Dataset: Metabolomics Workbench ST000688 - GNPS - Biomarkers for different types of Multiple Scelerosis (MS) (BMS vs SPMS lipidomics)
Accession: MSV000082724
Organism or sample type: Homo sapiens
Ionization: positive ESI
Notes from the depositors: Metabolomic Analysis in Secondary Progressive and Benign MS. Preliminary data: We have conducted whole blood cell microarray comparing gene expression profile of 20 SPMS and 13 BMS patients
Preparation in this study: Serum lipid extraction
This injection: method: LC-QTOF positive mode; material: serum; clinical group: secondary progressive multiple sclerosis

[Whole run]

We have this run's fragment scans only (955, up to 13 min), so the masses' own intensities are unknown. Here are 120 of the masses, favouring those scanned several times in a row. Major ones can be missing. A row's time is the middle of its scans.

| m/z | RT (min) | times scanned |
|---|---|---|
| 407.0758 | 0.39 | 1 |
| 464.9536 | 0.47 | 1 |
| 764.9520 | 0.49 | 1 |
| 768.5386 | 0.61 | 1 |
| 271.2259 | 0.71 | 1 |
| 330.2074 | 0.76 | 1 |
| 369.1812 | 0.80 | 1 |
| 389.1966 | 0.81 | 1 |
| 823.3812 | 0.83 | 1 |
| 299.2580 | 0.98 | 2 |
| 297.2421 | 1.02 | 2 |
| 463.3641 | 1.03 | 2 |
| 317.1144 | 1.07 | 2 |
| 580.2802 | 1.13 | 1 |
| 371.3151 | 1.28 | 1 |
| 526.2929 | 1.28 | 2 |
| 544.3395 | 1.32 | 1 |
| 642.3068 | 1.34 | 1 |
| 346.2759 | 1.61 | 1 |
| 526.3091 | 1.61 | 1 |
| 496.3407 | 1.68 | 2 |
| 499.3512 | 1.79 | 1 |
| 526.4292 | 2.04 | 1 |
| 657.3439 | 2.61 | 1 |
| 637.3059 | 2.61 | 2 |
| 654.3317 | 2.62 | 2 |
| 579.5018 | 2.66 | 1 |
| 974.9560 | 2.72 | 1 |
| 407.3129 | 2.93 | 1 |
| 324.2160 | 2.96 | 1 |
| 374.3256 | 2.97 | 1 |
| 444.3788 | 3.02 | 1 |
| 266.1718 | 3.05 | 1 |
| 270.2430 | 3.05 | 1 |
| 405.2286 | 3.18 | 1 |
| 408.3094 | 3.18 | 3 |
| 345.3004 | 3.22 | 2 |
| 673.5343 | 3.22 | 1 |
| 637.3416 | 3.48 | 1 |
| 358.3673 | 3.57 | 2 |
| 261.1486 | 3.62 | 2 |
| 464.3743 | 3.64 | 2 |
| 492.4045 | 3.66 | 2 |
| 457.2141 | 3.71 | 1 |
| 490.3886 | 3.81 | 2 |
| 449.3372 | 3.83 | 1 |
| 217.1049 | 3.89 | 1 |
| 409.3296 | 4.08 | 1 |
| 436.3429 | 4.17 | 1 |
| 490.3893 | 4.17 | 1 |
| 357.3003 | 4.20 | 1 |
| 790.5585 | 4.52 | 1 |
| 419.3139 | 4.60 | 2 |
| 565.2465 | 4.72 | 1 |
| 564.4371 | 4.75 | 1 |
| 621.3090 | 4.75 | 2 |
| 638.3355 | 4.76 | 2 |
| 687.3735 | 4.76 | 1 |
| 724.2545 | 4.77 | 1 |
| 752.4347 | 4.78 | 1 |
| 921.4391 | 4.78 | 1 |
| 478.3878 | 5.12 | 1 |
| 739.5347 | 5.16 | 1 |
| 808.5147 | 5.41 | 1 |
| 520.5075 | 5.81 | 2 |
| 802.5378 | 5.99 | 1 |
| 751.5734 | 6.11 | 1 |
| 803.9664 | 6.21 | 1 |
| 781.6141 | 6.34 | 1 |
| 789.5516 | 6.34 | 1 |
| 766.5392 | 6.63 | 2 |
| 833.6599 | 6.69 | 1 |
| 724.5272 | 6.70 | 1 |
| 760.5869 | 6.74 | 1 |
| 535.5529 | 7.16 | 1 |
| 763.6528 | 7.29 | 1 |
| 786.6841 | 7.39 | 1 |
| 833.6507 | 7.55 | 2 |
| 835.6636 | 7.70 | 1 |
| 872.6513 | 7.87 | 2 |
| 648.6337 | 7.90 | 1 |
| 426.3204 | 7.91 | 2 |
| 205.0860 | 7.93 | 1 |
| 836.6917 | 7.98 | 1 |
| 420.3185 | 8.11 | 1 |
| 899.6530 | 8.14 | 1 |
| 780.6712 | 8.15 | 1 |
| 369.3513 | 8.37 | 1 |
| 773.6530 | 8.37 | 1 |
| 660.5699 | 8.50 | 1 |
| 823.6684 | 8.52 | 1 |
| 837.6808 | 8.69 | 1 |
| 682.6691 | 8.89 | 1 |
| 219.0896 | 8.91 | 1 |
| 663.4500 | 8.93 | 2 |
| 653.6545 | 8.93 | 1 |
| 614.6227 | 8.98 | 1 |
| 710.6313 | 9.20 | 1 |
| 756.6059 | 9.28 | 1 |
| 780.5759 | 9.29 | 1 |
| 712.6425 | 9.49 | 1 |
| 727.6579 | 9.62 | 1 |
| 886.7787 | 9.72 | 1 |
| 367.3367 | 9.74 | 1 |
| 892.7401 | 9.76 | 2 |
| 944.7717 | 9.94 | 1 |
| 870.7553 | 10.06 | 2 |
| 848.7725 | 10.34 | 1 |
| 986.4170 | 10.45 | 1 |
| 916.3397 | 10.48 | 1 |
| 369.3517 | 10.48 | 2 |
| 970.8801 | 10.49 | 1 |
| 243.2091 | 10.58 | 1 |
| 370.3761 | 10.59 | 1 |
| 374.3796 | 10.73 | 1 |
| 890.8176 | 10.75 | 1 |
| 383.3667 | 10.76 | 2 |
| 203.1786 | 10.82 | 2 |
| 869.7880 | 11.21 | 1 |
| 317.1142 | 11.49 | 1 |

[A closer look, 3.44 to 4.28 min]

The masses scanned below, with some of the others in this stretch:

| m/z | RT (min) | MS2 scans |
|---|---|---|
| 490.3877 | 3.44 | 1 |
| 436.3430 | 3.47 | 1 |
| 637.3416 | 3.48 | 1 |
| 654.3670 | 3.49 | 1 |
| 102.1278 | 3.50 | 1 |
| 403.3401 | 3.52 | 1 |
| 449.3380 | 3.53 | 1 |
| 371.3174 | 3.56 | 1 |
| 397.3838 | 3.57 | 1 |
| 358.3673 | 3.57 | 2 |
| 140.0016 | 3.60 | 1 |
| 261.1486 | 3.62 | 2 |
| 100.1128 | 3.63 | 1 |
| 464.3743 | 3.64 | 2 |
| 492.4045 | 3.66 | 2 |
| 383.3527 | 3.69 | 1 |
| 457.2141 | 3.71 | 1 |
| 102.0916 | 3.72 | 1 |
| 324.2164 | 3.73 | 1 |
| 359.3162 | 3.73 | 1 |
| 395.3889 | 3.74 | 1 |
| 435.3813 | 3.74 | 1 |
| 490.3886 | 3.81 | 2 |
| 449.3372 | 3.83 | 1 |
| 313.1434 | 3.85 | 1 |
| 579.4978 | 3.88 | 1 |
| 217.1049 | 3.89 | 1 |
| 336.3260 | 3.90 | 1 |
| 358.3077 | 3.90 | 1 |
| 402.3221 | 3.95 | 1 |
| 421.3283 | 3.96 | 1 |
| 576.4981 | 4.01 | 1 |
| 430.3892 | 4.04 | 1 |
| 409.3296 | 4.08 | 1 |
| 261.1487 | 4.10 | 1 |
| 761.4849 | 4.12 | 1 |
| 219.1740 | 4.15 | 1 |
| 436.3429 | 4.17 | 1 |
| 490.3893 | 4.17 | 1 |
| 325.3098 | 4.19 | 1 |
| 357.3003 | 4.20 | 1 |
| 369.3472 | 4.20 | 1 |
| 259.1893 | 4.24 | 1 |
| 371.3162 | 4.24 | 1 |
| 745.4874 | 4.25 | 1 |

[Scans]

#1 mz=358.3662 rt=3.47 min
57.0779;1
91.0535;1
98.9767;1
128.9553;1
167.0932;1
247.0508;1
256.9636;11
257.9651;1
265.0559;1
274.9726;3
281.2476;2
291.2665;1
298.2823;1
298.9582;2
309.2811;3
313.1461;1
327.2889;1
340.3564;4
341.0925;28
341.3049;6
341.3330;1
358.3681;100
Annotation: Best ion formula, uncertain: C22H48NO2+.

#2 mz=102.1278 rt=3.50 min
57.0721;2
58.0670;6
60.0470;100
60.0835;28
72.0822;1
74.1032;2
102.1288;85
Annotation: Best ion formula, uncertain: C6H16N+.

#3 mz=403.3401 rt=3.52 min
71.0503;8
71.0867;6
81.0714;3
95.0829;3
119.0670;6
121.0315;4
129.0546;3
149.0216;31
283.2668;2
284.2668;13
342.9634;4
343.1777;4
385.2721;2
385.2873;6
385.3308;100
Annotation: Likely formula C23H46O5 ([M+H]+, ion C23H47O5+). This scan alone may not settle the call.
Chance of each structure for C23H46O5 [M+H]+:
13% [3-hydroxy-2,2-bis(hydroxymethyl)propyl] octadecanoate, CCCCCCCCCCCCCCCCCC(=O)OCC(CO)(CO)CO
3% CC(CCC(C(=O)OCC(CO)(CO)CO)C(C)CC(C)(C)C)CC(C)(C)C
84% not listed

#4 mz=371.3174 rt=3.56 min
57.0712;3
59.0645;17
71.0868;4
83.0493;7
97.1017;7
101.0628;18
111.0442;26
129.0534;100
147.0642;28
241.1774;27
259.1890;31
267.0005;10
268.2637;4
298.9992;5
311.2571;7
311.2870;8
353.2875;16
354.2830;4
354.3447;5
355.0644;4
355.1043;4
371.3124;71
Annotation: Composition C22H43O4+; not identified further. This scan alone may not settle the call.

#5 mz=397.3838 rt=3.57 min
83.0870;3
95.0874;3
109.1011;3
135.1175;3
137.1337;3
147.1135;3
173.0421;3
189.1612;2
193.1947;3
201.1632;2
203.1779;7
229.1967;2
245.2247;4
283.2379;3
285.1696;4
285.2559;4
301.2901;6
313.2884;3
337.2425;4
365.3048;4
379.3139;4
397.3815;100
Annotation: Composition C29H49+; not identified further.

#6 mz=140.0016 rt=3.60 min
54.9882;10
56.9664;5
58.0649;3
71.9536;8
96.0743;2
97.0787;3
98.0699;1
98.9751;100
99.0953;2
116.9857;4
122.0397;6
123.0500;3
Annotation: Likely inorganic or metal-containing ion.

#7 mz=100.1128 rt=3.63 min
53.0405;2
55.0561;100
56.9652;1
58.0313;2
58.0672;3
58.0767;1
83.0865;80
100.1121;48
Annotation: Composition C6H14N+; not identified further.

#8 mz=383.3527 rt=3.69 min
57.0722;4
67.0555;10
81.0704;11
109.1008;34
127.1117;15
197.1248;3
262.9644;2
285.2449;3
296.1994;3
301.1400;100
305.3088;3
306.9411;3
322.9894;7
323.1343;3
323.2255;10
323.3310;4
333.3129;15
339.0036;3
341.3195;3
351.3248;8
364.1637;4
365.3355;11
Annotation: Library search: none. No formula scored well. By mass alone: 109.1008 C8H13+, 81.0704 C6H9+.

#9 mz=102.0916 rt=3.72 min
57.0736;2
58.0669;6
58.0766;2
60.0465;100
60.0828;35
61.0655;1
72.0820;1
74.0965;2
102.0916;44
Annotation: Best ion formula, uncertain: C5H12NO+.

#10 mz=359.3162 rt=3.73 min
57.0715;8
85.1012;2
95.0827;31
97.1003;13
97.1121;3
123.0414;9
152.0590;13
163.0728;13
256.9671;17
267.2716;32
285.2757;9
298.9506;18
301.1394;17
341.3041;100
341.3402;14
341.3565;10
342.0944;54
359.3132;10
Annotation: Composition C21H43O4+; not identified further. This scan alone may not settle the call.

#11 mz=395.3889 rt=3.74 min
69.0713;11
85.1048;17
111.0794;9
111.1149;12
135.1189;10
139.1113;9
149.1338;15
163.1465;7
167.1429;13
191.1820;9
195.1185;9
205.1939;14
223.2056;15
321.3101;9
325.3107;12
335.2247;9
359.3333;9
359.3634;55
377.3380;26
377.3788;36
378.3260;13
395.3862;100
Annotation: Best ion formula, uncertain: C26H51O2+.

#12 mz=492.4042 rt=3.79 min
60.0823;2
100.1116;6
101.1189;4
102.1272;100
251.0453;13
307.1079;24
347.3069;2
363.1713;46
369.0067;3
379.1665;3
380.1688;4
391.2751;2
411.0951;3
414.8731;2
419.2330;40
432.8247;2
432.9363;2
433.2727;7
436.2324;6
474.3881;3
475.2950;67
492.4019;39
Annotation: Best ion formula, uncertain: C30H54NO4+. This spectrum alone may not be enough to confirm it.

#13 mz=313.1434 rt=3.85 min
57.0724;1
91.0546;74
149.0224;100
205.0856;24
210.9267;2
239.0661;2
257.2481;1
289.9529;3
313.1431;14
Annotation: Likely Benzyl butyl phthalate, CCCCOC(=O)c1ccccc1C(=O)OCc1ccccc1 or a close isomer (C19H20O4, [M+H]+). Likely class: Benzene and substituted derivatives.
Chance of each structure for C19H20O4 [M+H]+:
45% Benzyl butyl phthalate, CCCCOC(=O)c1ccccc1C(=O)OCc1ccccc1
55% not listed

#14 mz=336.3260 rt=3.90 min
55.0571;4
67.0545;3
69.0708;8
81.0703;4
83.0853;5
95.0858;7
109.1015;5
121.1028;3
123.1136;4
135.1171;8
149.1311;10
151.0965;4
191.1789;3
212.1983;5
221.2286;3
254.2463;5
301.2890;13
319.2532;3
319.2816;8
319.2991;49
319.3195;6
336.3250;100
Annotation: A weak lead: FA 22:2 amide, C22H41NO, [M+H]+.

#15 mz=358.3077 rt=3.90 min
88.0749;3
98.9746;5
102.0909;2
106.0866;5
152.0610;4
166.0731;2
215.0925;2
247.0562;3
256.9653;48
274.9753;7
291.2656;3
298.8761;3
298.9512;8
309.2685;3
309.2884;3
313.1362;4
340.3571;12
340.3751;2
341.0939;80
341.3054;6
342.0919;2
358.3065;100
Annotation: Elutes with scan 14, and together they fit one molecule, C22H41NO, as [M+H]+ there and [M+Na]+ here. That would make the ion C22H41NNaO+.

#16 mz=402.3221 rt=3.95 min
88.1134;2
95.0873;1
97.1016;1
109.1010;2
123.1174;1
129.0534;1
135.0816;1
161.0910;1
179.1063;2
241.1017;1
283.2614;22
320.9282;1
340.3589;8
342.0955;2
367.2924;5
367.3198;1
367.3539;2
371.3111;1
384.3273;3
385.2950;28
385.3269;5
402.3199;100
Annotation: Best ion formula, uncertain: C22H44NO5+.

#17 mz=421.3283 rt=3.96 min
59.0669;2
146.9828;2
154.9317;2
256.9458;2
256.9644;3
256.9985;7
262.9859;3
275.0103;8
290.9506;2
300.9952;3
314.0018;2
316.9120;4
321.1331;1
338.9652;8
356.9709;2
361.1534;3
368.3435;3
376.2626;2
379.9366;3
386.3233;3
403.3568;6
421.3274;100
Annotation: Best ion formula, uncertain: C24H46NaO4+. This ion alone may not settle the call.

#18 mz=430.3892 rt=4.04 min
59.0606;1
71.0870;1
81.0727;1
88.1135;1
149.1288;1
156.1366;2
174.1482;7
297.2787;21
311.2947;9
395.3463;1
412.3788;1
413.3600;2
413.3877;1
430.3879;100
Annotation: Composition C25H52NO4+; not identified further. Likely class: Fatty Acyls.

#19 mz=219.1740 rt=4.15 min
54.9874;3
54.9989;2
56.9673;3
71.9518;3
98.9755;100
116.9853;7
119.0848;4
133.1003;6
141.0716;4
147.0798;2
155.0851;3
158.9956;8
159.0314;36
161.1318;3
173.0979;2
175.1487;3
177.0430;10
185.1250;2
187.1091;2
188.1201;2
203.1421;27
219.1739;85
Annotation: Composition C15H23O+; not identified further. This scan alone may not settle the call. Some main peaks are unassigned, so the spectrum may be mixed.

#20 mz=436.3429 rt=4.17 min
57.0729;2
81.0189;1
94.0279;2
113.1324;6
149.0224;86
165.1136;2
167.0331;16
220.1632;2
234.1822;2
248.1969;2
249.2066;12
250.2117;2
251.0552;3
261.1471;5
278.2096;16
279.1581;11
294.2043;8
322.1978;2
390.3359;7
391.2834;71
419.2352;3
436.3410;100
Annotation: Best ion formula, uncertain: C26H46NO4+. Likely class: Benzene and substituted derivatives.

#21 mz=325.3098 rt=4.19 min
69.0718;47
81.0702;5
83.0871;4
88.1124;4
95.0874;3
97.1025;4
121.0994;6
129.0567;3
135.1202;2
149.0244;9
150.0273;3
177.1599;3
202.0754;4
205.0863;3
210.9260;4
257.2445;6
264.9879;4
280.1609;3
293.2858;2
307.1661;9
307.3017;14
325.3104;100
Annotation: Composition C21H41O2+; not identified further. This scan alone may not settle the call.

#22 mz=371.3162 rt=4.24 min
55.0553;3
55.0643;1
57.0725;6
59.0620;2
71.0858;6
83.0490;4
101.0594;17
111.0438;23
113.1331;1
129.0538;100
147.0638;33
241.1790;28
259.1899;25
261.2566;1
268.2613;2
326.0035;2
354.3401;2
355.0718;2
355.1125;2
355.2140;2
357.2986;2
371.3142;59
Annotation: Likely formula C22H42O4 ([M+H]+, ion C22H43O4+). Likely class: Fatty Acyls.

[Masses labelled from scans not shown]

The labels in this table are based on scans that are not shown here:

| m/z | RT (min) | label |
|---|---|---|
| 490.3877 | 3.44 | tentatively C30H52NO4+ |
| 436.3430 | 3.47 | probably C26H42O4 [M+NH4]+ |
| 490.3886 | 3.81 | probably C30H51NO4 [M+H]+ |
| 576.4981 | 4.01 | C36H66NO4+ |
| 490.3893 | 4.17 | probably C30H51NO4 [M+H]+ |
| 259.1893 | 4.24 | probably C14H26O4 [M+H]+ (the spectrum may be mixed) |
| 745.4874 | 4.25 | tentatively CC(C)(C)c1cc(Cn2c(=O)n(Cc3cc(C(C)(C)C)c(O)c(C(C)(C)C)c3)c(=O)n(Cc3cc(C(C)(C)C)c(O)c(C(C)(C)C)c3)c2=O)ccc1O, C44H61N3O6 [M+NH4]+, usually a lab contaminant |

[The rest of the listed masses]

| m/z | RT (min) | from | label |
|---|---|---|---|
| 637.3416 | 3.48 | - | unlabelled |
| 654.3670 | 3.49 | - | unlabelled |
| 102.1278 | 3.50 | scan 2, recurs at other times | tentatively C6H16N+ (perhaps background, or a peak's tail) |
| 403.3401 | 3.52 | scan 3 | probably C23H46O5 [M+H]+ |
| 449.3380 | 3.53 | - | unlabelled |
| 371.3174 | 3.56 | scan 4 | probably C22H43O4+ |
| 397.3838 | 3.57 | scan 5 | probably C29H49+ |
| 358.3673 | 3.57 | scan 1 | tentatively C22H48NO2+ |
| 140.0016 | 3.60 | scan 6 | probably an inorganic or metal-containing ion |
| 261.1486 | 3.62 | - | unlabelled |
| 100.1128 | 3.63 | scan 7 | probably C6H14N+ |
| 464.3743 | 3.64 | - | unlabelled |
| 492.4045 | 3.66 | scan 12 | tentatively C30H54NO4+ |
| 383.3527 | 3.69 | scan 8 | unlabelled |
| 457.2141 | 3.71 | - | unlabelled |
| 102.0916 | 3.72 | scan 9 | tentatively C5H12NO+ |
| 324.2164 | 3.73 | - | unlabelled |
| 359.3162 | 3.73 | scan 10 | probably C21H43O4+ |
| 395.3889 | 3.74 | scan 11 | tentatively C26H51O2+ |
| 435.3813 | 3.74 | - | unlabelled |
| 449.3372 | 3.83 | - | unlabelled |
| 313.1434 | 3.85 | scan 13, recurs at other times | likely Benzyl butyl phthalate or an isomer, C19H20O4 [M+H]+, usually a lab contaminant (perhaps background, or a peak's tail) |
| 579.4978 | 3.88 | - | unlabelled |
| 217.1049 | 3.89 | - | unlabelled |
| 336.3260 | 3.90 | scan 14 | tentatively FA 22:2 amide, C22H41NO [M+H]+, usually a lab contaminant |
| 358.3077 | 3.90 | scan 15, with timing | probably [M+Na]+ of the molecule that gives 336.3260 (tentatively FA 22:2 amide), usually a lab contaminant |
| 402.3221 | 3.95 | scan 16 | tentatively C22H44NO5+ |
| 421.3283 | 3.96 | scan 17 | tentatively C24H46NaO4+ |
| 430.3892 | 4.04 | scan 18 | C25H52NO4+ |
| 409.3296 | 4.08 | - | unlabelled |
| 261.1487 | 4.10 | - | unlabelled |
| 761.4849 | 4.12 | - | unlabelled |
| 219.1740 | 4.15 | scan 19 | probably C15H23O+ (the spectrum may be mixed) |
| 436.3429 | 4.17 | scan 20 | tentatively C26H46NO4+ |
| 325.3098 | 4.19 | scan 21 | probably C21H41O2+ |
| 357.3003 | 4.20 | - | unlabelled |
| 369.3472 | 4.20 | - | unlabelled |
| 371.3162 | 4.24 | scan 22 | probably C22H42O4 [M+H]+ |

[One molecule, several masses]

- At 3.90 min, 2 masses probably come from one molecule, tentatively FA 22:2 amide (C22H41NO), usually a lab contaminant: 336.3260 [M+H]+ and 358.3077 [M+Na]+.